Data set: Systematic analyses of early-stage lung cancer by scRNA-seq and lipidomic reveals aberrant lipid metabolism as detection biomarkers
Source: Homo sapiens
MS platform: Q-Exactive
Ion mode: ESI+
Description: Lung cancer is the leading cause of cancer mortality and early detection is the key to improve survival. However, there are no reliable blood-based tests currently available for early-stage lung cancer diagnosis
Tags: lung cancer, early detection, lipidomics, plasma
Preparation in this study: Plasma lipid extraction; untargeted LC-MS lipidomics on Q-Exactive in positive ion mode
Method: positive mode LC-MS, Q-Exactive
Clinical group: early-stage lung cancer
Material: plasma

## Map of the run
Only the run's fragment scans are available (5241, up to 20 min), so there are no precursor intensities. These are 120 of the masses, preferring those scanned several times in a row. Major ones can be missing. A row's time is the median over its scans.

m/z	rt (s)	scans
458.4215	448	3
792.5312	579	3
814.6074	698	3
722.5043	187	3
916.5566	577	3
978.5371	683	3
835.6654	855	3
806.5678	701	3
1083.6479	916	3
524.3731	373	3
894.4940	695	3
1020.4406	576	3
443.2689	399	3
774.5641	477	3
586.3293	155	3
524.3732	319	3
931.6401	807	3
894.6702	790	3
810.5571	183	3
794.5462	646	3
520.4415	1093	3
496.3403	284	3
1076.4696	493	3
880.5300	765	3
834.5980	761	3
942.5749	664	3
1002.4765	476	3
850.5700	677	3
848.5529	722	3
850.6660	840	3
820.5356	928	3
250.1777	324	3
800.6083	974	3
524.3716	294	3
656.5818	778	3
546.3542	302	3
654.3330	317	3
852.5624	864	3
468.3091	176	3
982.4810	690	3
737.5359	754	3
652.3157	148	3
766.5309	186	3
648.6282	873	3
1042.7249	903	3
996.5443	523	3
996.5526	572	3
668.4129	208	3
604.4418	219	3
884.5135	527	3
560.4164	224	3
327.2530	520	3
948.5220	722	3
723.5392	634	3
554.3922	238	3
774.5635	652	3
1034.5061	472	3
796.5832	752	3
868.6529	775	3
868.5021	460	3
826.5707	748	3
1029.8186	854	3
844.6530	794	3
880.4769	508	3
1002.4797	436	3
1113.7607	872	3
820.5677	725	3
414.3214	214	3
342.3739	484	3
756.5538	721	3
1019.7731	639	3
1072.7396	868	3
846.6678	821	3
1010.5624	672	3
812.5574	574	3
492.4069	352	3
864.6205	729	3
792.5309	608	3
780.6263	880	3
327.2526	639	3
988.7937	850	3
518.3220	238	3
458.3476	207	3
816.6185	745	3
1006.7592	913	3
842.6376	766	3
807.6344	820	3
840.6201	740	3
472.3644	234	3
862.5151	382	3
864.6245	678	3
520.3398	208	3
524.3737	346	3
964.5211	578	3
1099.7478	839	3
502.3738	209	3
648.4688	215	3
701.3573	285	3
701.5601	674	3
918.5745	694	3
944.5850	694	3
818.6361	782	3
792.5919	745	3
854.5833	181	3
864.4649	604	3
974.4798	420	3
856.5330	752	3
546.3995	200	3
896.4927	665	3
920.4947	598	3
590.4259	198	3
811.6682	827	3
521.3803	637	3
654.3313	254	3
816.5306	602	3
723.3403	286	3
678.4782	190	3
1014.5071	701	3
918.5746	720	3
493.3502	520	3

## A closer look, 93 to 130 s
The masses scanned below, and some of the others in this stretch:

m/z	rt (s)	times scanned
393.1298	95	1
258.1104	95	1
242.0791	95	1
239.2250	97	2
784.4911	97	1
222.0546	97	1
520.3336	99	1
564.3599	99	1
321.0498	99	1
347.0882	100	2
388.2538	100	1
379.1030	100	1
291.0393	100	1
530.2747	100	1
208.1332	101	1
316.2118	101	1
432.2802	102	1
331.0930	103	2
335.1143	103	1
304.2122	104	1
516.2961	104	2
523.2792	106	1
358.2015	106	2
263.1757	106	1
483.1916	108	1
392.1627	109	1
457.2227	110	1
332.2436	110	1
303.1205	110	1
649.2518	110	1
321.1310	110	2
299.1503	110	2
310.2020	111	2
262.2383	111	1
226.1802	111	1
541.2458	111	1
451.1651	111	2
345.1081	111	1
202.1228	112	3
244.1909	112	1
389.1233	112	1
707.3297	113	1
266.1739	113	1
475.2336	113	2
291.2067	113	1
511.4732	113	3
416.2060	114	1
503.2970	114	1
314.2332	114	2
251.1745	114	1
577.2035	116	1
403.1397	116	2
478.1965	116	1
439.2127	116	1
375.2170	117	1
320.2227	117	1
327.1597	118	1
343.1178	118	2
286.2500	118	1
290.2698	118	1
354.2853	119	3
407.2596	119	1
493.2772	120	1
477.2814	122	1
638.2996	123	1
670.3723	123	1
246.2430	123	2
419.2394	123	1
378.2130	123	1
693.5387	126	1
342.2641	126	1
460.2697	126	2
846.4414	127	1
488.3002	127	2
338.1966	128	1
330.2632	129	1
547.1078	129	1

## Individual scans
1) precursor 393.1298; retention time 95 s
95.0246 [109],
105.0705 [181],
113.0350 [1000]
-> C18H21N2O8+; most likely C18H20N2O8 as [M+H]+. No structure assigned.
Annotated peaks:
- 113.0350 C4H5N2O2+
- 105.0705 C8H9+
- 95.0246 C4H3N2O+
Structure candidates for C18H20N2O8 [M+H]+, most likely first:
- CC(c1ccccc1)n1cncc1C(=O)OC1OC(C(=O)O)C(O)C(O)C1O (in silico) (14%)
- not listed (86%)

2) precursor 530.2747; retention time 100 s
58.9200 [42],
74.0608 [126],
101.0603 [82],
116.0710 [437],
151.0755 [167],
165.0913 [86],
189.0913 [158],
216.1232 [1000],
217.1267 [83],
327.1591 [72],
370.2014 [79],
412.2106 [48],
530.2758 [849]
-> C29H40NO8+; most likely C29H40NO8 as [M]+. No structure assigned. Class: Isoquinolines and derivatives.
Annotated peaks:
- 530.2758 C29H40NO8+ (precursor)
- 370.2014 C22H28NO4+ (loss of C7H12O4)
- 327.1591 C20H23O4+
- 216.1232 C10H18NO4+
- 189.0913 C12H13O2+
- 165.0913 C10H13O2+
- 151.0755 C9H11O2+
- 116.0710 C5H10NO2+
- 101.0603 C5H9O2+
- 74.0608 C3H8NO+

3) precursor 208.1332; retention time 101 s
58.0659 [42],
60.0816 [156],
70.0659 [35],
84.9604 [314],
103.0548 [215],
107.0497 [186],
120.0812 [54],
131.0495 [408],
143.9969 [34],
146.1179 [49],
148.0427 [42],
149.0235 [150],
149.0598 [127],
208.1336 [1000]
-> Ion formula C12H18NO2+; adduct and structure open.
Annotated peaks:
- 208.1336 C12H18NO2+ (precursor)
- 149.0598 C9H9O2+ (loss of C3H9N)
- 131.0495 C9H7O+
- 120.0812 C8H10N+ (loss of C4H8O2)
- 107.0497 C7H7O+ (loss of C5H11NO)
- 103.0548 C8H7+ (loss of C4H11NO2)
- 70.0659 C4H8N+ (loss of C8H10O2)
- 60.0816 C3H10N+ (loss of C9H8O2)
- 58.0659 C3H8N+ (loss of C9H10O2)

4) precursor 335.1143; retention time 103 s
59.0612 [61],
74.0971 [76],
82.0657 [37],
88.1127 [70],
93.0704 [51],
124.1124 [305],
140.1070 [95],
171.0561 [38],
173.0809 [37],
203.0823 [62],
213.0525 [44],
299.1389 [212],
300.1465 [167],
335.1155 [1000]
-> Mass differences fit HCl to 299.1389. Small ions: 124.1124 C8H14N+, 93.0704 C7H9+, 88.1127 C5H14N+, 82.0657 C5H8N+, 74.0971 C4H12N+, 59.0612 C2H7N2+.

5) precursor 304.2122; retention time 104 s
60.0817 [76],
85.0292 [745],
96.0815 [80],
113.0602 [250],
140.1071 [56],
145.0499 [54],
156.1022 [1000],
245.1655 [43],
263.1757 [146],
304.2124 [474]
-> Fragments are those of a acylcarnitine. Mass fits CAR 8:0;O, C15H29NO5, as [M+H]+. Only the carbons, unsaturation and extra oxygens of the chain are known.
Annotated peaks:
- 304.2124 C15H30NO5+ (precursor)
- 156.1022 C8H14NO2+ (loss of C7H16O3)
- 145.0499 C6H9O4+ (loss of C9H21NO)
- 140.1071 C8H14NO+ (loss of C7H16O4)
- 113.0602 C6H9O2+ (loss of C9H21NO3)
- 96.0815 C6H10N+
- 85.0292 C4H5O2+
- 60.0817 C3H10N+

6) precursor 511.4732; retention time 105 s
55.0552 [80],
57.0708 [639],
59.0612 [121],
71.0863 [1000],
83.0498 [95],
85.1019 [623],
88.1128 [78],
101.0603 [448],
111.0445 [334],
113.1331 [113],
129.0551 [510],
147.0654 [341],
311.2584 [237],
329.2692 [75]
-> Ion formula C32H63O4+; adduct and structure open. Class: Fatty Acyls.
Annotated peaks:
- 329.2692 C19H37O4+ (loss of C13H26)
- 311.2584 C19H35O3+
- 147.0654 C6H11O4+
- 129.0551 C6H9O3+
- 113.1331 C8H17+
- 111.0445 C6H7O2+
- 101.0603 C5H9O2+
- 85.1019 C6H13+
- 83.0498 C5H7O+
- 71.0863 C5H11+
- 57.0708 C4H9+
- 55.0552 C4H7+

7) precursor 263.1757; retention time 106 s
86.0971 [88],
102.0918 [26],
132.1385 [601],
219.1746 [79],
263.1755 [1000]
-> Ion formula probably C15H23N2O2+.
Annotated peaks:
- 263.1755 C15H23N2O2+ (precursor)
- 132.1385 C7H18NO+ (loss of C8H5NO)
- 102.0918 C5H12NO+ (loss of C10H11NO)
- 86.0971 C5H12N+ (loss of C10H11NO2)

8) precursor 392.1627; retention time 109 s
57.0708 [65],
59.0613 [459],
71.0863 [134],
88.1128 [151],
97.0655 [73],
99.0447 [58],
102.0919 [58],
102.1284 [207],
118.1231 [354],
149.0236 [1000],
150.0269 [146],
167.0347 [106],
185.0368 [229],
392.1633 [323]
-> C21H27ClNO4+; most likely C21H26ClNO4 as [M+H]+. No structure assigned. Class: Isoquinolines and derivatives.
Annotated peaks:
- 392.1633 C21H27ClNO4+ (precursor)
- 185.0368 C9H10ClO2+
- 167.0347 C8H7O4+
- 149.0236 C8H5O3+
- 118.1231 C6H16NO+
- 102.1284 C6H16N+
- 102.0919 C5H12NO+
- 99.0447 C5H7O2+
- 97.0655 C6H9O+
- 88.1128 C5H14N+
- 71.0863 C5H11+
- 57.0708 C4H9+
Structure candidates for C21H26ClNO4 [M+H]+, most likely first:
- COc1cc(Cl)c(CC2c3cc(OC)c(OC)cc3CCN2C)cc1OC (15%)
- COc1cc2c(cc1OC)C(Cc1ccc(OC)c(OC)c1Cl)N(C)CC2 (in silico) (4%)
- not listed (81%)

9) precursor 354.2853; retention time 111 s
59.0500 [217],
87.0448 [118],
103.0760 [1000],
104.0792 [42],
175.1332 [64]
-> C17H40NO6+; most likely C17H36O6 as [M+NH4]+. No structure assigned. Class: Organooxygen compounds.
Annotated peaks:
- 175.1332 C9H19O3+
- 103.0760 C5H11O2+
- 87.0448 C4H7O2+
- 59.0500 C3H7O+
Structure candidates for C17H36O6 [M+NH4]+, most likely first:
- CCCCOCCOCCOCOCCOCCOCCCC (42%)
- not listed (58%)

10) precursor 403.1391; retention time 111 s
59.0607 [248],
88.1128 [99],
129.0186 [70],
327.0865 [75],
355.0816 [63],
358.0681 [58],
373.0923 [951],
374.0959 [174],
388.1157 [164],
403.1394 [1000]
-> C21H23O8+; most likely C21H22O8 as [M+H]+. No structure assigned.
Annotated peaks:
- 403.1394 C21H23O8+ (precursor)
- 388.1157 C20H20O8+•
- 373.0923 C19H17O8+ (loss of C2H6)
- 355.0816 C19H15O7+
- 327.0865 C18H15O6+ (loss of C3H8O2)
- 129.0186 C5H5O4+
Structure candidates for C21H22O8 [M+H]+, most likely first:
- Nobiletin, COc1ccc(-c2cc(=O)c3c(OC)c(OC)c(OC)c(OC)c3o2)cc1OC (8%)
- 2-(2,6-dimethoxyphenyl)-5,6,7,8-tetramethoxychromen-4-one, COc1cccc(OC)c1-c1cc(=O)c2c(OC)c(OC)c(OC)c(OC)c2o1 (5%)
- 6,7,8-trimethoxy-2-(2,3,4-trimethoxyphenyl)chromen-4-one, COc1ccc(-c2cc(=O)c3cc(OC)c(OC)c(OC)c3o2)c(OC)c1OC (3%)
- COc1ccc(OC)c(-c2cc(=O)c3c(OC)c(OC)c(OC)c(OC)c3o2)c1 (3%)
- not listed (81%)

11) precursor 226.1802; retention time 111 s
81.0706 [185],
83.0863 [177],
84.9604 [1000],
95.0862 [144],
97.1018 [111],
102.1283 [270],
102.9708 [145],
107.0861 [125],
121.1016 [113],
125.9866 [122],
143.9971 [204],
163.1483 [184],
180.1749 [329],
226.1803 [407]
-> Ion formula probably C13H24NO2+. This ion alone may not settle the call.
Annotated peaks:
- 226.1803 C13H24NO2+ (precursor)
- 180.1749 C12H22N+ (loss of CH2O2)
- 163.1483 C12H19+ (loss of CH5NO2)
- 121.1016 C9H13+ (loss of C4H11NO2)
- 107.0861 C8H11+ (loss of C5H13NO2)
- 102.1283 C6H16N+ (loss of C7H8O2)
- 97.1018 C7H13+ (loss of C6H11NO2)
- 95.0862 C7H11+ (loss of C6H13NO2)
- 83.0863 C6H11+ (loss of C7H13NO2)
- 81.0706 C6H9+ (loss of C7H15NO2)

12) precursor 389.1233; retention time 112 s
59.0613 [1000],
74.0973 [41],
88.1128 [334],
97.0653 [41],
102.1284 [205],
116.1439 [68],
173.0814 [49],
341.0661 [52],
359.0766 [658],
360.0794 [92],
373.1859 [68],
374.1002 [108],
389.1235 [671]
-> C20H21O8+; most likely C20H20O8 as [M+H]+. No structure assigned. Some main peaks are unassigned, so the spectrum may be mixed.

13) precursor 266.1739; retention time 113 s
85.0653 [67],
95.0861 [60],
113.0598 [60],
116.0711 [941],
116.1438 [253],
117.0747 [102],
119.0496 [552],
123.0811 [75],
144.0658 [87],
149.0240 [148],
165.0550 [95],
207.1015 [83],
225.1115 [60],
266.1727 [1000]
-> Ion formula probably C13H25NNaO3+. This ion alone may not settle the call.
Annotated peaks:
- 266.1727 C13H25NNaO3+ (precursor)
- 207.1015 C10H16NaO3+ (loss of C3H9N)
- 144.0658 C6H10NO3+ (loss of C7H15Na)
- 123.0811 C8H11O+
- 119.0496 C8H7O+
- 116.1438 C7H18N+ (loss of C6H7NaO3)
- 116.0711 C5H10NO2+ (loss of C8H15NaO)
- 113.0598 C6H9O2+ (loss of C7H16NNaO)
- 95.0861 C7H11+ (loss of C6H14NNaO3)
- 85.0653 C5H9O+ (loss of C8H16NNaO2)

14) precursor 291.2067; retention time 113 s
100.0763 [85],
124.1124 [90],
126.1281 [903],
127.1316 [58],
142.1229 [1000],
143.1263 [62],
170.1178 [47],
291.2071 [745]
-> C17H27N2O2+; most likely C17H26N2O2 as [M+H]+. No structure assigned.
Annotated peaks:
- 291.2071 C17H27N2O2+ (precursor)
- 170.1178 C9H16NO2+ (loss of C8H11N)
- 142.1229 C8H16NO+ (loss of C9H11NO)
- 126.1281 C8H16N+ (loss of C9H11NO2)
- 124.1124 C8H14N+ (loss of C9H13NO2)
- 100.0763 C5H10NO+ (loss of C12H17NO)

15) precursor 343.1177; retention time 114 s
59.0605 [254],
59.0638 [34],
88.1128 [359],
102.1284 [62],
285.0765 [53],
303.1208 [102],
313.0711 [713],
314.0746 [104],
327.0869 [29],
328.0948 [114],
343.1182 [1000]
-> C19H19O6+; most likely C19H18O6 as [M+H]+. No structure assigned.
Annotated peaks:
- 343.1182 C19H19O6+ (precursor)
- 328.0948 C18H16O6+•
- 327.0869 C18H15O6+ (loss of CH4)
- 313.0711 C17H13O6+ (loss of C2H6)
- 285.0765 C16H13O5+ (loss of C3H6O)

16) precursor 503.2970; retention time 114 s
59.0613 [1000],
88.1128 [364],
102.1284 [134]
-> Small ions: 102.1284 C6H16N+, 88.1128 C5H14N+, 59.0613 C2H7N2+. Candidate ion formulas, none certain: C24H43N2O9+, score 0.18.

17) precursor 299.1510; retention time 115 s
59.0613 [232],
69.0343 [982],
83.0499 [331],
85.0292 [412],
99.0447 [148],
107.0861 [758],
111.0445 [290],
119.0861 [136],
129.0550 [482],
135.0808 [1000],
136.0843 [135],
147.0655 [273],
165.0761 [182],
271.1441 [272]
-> C15H23O6+; most likely C15H22O6 as [M+H]+. No structure assigned.
Annotated peaks:
- 165.0761 C6H13O5+ (loss of C9H10O)
- 147.0655 C6H11O4+ (loss of C9H12O2)
- 135.0808 C9H11O+ (loss of C6H12O5)
- 129.0550 C6H9O3+ (loss of C9H14O3)
- 119.0861 C9H11+ (loss of C6H12O6)
- 111.0445 C6H7O2+ (loss of C9H16O4)
- 107.0861 C8H11+ (loss of C7H12O6)
- 99.0447 C5H7O2+
- 85.0292 C4H5O2+
- 83.0499 C5H7O+
- 69.0343 C4H5O+
Structure candidates for C15H22O6 [M+H]+, most likely first:
- Cc1ccc(C2OC(CO)C(O)C(C(O)CO)O2)cc1C (11%)
- not listed (89%)

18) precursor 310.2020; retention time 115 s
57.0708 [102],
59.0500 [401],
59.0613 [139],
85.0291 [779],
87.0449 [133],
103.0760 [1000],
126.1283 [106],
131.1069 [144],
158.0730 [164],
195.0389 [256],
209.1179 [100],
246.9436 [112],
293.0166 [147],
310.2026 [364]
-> [M+H]+ of CAR 10:3, C17H27NO4 (rule-based lipid annotation). The chain is known only by its carbons and double bonds.
Annotated peaks:
- 310.2026 C17H28NO4+ (precursor)
- 209.1179 C12H17O3+ (loss of C5H11NO)
- 158.0730 C11H10O+•
- 131.1069 C7H15O2+ (loss of C10H13NO2)
- 126.1283 C8H16N+ (loss of C9H12O4)
- 103.0760 C5H11O2+
- 87.0449 C4H7O2+
- 85.0291 C4H5O2+
- 59.0500 C3H7O+
- 57.0708 C4H9+

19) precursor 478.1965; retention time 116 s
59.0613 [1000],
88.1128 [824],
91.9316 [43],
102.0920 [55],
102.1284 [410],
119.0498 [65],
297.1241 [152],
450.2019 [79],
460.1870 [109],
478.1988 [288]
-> Mass differences fit H2O to 460.1870. Small ions: 102.1284 C6H16N+, 88.1128 C5H14N+, 59.0613 C2H7N2+. Candidate ion formulas, none certain: C26H28N3O6+, score 0.23.

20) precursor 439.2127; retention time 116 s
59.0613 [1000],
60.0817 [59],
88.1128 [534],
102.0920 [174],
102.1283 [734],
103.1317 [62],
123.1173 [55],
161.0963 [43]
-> Ion formula probably C26H31O6+. This ion alone may not settle the call. Some main peaks are unassigned, so the spectrum may be mixed.

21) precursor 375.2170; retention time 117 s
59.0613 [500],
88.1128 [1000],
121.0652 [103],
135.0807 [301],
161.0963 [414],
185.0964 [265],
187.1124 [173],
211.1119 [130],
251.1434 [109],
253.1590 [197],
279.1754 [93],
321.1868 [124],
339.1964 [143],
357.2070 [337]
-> Ion formula C22H31O5+; adduct and structure open. Class: Steroids and steroid derivatives.
Annotated peaks:
- 357.2070 C22H29O4+ (loss of H2O)
- 339.1964 C22H27O3+ (loss of 2 H2O)
- 321.1868 C22H25O2+ (loss of 3 H2O)
- 279.1754 C20H23O+
- 253.1590 C18H21O+ (loss of C4H10O4)
- 211.1119 C15H15O+ (loss of C7H16O4)
- 187.1124 C13H15O+ (loss of C9H16O4)
- 185.0964 C13H13O+ (loss of C9H18O4)
- 161.0963 C11H13O+
- 135.0807 C9H11O+
- 121.0652 C8H9O+

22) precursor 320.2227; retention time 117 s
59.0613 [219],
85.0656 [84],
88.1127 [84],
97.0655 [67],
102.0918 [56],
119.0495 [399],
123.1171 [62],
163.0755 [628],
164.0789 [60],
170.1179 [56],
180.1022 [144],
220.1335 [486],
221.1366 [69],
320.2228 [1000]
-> C19H30NO3+; most likely C19H29NO3 as [M+H]+. No structure assigned.
Annotated peaks:
- 320.2228 C19H30NO3+ (precursor)
- 220.1335 C13H18NO2+ (loss of C6H12O)
- 180.1022 C10H14NO2+ (loss of C9H16O)
- 170.1179 C9H16NO2+ (loss of C10H14O)
- 163.0755 C10H11O2+ (loss of C9H19NO)
- 123.1171 C9H15+ (loss of C10H15NO3)
- 119.0495 C8H7O+
- 102.0918 C5H12NO+
- 97.0655 C6H9O+
- 88.1127 C5H14N+
- 85.0656 C5H9O+

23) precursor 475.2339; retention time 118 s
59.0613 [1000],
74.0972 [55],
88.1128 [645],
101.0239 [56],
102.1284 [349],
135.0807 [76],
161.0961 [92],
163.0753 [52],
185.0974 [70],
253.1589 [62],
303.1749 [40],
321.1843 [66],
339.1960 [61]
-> Ion formula C26H35O8+; adduct and structure open. Some main peaks are unassigned, so the spectrum may be mixed.

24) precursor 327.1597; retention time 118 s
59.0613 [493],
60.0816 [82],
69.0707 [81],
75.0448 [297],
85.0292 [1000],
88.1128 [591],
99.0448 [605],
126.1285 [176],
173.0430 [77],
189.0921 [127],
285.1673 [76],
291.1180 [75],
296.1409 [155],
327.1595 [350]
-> C20H23O4+; most likely C20H22O4 as [M+H]+. No structure assigned.
Annotated peaks:
- 327.1595 C20H23O4+ (precursor)
- 296.1409 C19H20O3+•
- 189.0921 C12H13O2+ (loss of C8H10O2)
- 99.0448 C5H7O2+
- 85.0292 C4H5O2+
- 75.0448 C3H7O2+
- 69.0707 C5H9+

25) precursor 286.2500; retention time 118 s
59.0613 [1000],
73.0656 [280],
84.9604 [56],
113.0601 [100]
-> Small ions: 59.0613 C2H7N2+. Candidate ion formulas, none certain: C15H32N3O2+, score 0.19.

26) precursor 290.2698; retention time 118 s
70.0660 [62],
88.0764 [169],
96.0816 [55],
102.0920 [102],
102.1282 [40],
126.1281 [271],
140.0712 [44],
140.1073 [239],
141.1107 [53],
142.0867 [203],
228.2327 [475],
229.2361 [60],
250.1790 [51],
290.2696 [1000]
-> Likely 2-[decyl-[2-(2-hydroxyethoxy)ethyl]amino]ethanol, CCCCCCCCCCN(CCO)CCOCCO or a close isomer (C16H35NO3, [M+H]+).
Annotated peaks:
- 290.2696 C16H36NO3+ (precursor)
- 228.2327 C14H30NO+ (loss of C2H6O2)
- 140.1073 C8H14NO+
- 126.1281 C8H16N+
- 102.1282 C6H16N+ (loss of C10H20O3)
- 102.0920 C5H12NO+ (loss of C11H24O2)
- 96.0816 C6H10N+
- 88.0764 C4H10NO+
- 70.0660 C4H8N+

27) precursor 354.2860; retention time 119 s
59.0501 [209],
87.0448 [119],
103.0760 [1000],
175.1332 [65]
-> C17H40NO6+; most likely C17H36O6 as [M+NH4]+. No structure assigned. Class: Organooxygen compounds.
Annotated peaks:
- 175.1332 C9H19O3+
- 103.0760 C5H11O2+
- 87.0448 C4H7O2+
- 59.0501 C3H7O+
Structure candidates for C17H36O6 [M+NH4]+, most likely first:
- CCCCOCCOCCOCOCCOCCOCCCC (42%)
- not listed (58%)

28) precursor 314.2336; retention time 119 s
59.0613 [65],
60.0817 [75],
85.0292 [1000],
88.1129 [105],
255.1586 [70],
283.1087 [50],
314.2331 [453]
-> Fragments are those of a acylcarnitine. Mass fits CAR 10:1, C17H31NO4, as [M+H]+. The chain is known only by its carbons and double bonds.
Annotated peaks:
- 314.2331 C17H32NO4+ (precursor)
- 255.1586 C14H23O4+ (loss of C3H9N)
- 88.1129 C5H14N+
- 85.0292 C4H5O2+
- 60.0817 C3H10N+

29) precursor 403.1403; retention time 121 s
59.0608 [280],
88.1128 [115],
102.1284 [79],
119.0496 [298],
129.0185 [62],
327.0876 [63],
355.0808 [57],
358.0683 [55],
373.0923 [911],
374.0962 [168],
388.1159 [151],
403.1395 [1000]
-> C21H23O8+; most likely C21H22O8 as [M+H]+. No structure assigned.
Annotated peaks:
- 403.1395 C21H23O8+ (precursor)
- 388.1159 C20H20O8+•
- 373.0923 C19H17O8+ (loss of C2H6)
- 355.0808 C19H15O7+
- 327.0876 C18H15O6+ (loss of C3H8O2)
- 129.0185 C5H5O4+
- 119.0496 C8H7O+
Structure candidates for C21H22O8 [M+H]+, most likely first:
- Nobiletin, COc1ccc(-c2cc(=O)c3c(OC)c(OC)c(OC)c(OC)c3o2)cc1OC (8%)
- 2-(2,6-dimethoxyphenyl)-5,6,7,8-tetramethoxychromen-4-one, COc1cccc(OC)c1-c1cc(=O)c2c(OC)c(OC)c(OC)c(OC)c2o1 (4%)
- COc1ccc(OC)c(-c2cc(=O)c3c(OC)c(OC)c(OC)c(OC)c3o2)c1 (4%)
- not listed (84%)

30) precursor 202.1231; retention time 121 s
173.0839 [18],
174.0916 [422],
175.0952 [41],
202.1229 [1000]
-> [M+H]+ of C13H15NO; best candidate, uncertain: 6-ethoxy-2,4-dimethylquinoline, CCOc1ccc2nc(C)cc(C)c2c1.
Annotated peaks:
- 202.1229 C13H16NO+ (precursor)
- 174.0916 C11H12NO+ (loss of C2H4)
Structure candidates for C13H15NO [M+H]+, most likely first:
- 6-ethoxy-2,4-dimethylquinoline, CCOc1ccc2nc(C)cc(C)c2c1 (66%)
- not listed (34%)

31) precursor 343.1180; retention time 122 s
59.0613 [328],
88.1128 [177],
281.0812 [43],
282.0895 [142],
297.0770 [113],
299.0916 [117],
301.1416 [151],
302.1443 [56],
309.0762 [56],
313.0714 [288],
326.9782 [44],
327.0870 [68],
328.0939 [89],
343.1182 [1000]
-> Ion formula C19H19O6+; adduct and structure open.
Annotated peaks:
- 343.1182 C19H19O6+ (precursor)
- 328.0939 C18H16O6+•
- 327.0870 C18H15O6+ (loss of CH4)
- 313.0714 C17H13O6+ (loss of C2H6)
- 309.0762 C18H13O5+
- 299.0916 C17H15O5+ (loss of C2H4O)
- 297.0770 C17H13O5+ (loss of C2H6O)
- 282.0895 C17H14O4+•
- 281.0812 C17H13O4+ (loss of C2H6O2)

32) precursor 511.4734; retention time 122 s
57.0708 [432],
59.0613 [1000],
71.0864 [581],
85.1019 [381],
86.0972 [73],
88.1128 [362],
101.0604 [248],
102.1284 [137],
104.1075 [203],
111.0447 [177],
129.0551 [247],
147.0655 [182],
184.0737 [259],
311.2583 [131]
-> Ion formula C32H63O4+; adduct and structure open. Class: Fatty Acyls.
Annotated peaks:
- 311.2583 C19H35O3+
- 147.0655 C6H11O4+
- 129.0551 C6H9O3+
- 111.0447 C6H7O2+
- 101.0604 C5H9O2+
- 85.1019 C6H13+
- 71.0864 C5H11+
- 57.0708 C4H9+

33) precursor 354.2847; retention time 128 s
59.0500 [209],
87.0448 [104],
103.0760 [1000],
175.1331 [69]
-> C17H40NO6+; most likely C17H36O6 as [M+NH4]+. No structure assigned. Class: Organooxygen compounds.
Annotated peaks:
- 175.1331 C9H19O3+
- 103.0760 C5H11O2+
- 87.0448 C4H7O2+
- 59.0500 C3H7O+
Structure candidates for C17H36O6 [M+NH4]+, most likely first:
- CCCCOCCOCCOCOCCOCCOCCCC (42%)
- not listed (58%)

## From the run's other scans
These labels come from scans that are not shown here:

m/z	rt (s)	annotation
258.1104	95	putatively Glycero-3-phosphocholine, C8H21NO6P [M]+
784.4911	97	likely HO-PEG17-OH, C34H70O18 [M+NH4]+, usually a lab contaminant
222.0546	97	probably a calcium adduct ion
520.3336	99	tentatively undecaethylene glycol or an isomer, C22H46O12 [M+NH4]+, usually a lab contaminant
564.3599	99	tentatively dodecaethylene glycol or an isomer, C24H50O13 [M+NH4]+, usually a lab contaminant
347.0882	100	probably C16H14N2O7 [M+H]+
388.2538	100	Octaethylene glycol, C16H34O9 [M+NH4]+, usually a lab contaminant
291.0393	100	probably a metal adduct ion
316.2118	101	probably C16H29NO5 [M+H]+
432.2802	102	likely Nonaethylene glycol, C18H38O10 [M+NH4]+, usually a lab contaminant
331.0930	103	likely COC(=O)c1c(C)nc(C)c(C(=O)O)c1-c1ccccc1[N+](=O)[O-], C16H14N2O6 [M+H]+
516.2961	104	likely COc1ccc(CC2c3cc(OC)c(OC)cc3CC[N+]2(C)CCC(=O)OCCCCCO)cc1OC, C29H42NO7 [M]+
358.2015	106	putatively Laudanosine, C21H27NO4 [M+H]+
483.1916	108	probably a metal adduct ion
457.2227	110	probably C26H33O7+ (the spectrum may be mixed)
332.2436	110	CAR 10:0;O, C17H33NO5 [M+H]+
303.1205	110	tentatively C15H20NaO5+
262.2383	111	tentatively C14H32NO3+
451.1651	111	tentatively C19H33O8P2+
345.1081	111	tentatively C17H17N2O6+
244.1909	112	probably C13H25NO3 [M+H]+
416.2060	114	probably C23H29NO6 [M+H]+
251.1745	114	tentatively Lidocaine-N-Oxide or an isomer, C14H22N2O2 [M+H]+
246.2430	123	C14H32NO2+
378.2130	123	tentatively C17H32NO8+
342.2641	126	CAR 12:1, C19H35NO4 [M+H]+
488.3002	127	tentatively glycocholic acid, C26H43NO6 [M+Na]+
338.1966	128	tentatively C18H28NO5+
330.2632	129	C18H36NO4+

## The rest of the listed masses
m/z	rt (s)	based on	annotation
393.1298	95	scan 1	probably C18H20N2O8 [M+H]+
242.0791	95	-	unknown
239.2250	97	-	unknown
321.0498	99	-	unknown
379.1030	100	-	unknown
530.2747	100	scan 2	probably C29H40NO8 [M]+
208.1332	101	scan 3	C12H18NO2+
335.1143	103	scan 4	unknown
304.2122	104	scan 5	CAR 8:0;O, C15H29NO5 [M+H]+
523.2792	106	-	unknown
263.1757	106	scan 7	tentatively C15H23N2O2+
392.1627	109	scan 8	probably C21H26ClNO4 [M+H]+
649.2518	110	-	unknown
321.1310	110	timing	probably [M+Na]+ of the molecule that gives 299.1503 (C15H22O6)
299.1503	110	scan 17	probably C15H22O6 [M+H]+
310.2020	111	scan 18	CAR 10:3, C17H27NO4 [M+H]+
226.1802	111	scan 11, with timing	probably [M+H-H2O]+ of the molecule that gives 244.1909 (C13H25NO3)
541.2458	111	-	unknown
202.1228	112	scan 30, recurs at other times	tentatively 6-ethoxy-2,4-dimethylquinoline, C13H15NO [M+H]+ (perhaps background, or a peak's tail)
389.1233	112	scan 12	probably C20H20O8 [M+H]+ (the spectrum may be mixed)
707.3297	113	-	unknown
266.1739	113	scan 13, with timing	probably [M+Na]+ of the molecule that gives 244.1909 (C13H25NO3)
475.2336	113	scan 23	probably C26H35O8+ (the spectrum may be mixed)
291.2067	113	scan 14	probably C17H26N2O2 [M+H]+
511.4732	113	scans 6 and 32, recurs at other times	C32H63O4+ (perhaps background, or a peak's tail)
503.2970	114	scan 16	unknown
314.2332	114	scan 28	CAR 10:1, C17H31NO4 [M+H]+
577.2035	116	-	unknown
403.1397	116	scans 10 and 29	probably C21H22O8 [M+H]+
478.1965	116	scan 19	unknown
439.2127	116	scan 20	tentatively C26H31O6+ (the spectrum may be mixed)
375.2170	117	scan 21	C22H31O5+
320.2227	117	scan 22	probably C19H29NO3 [M+H]+
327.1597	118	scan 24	probably C20H22O4 [M+H]+
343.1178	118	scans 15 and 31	probably C19H18O6 [M+H]+
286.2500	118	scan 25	unknown
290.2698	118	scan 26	likely 2-[decyl-[2-(2-hydroxyethoxy)ethyl]amino]ethanol or an isomer, C16H35NO3 [M+H]+, usually a lab contaminant
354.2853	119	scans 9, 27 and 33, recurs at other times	probably C17H36O6 [M+NH4]+ (perhaps background, or a peak's tail)
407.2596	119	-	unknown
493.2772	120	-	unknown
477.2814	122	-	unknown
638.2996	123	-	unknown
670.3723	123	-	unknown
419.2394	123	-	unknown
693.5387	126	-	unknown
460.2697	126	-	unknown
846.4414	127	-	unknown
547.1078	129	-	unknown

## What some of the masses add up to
- At 110 s, 2 masses probably come from one molecule, C15H22O6: 299.1503 [M+H]+ and 321.1310 [M+Na]+.
- At 112 s, 3 masses probably come from one molecule, C13H25NO3: 244.1909 [M+H]+, 266.1739 [M+Na]+ and 226.1802 [M+H-H2O]+.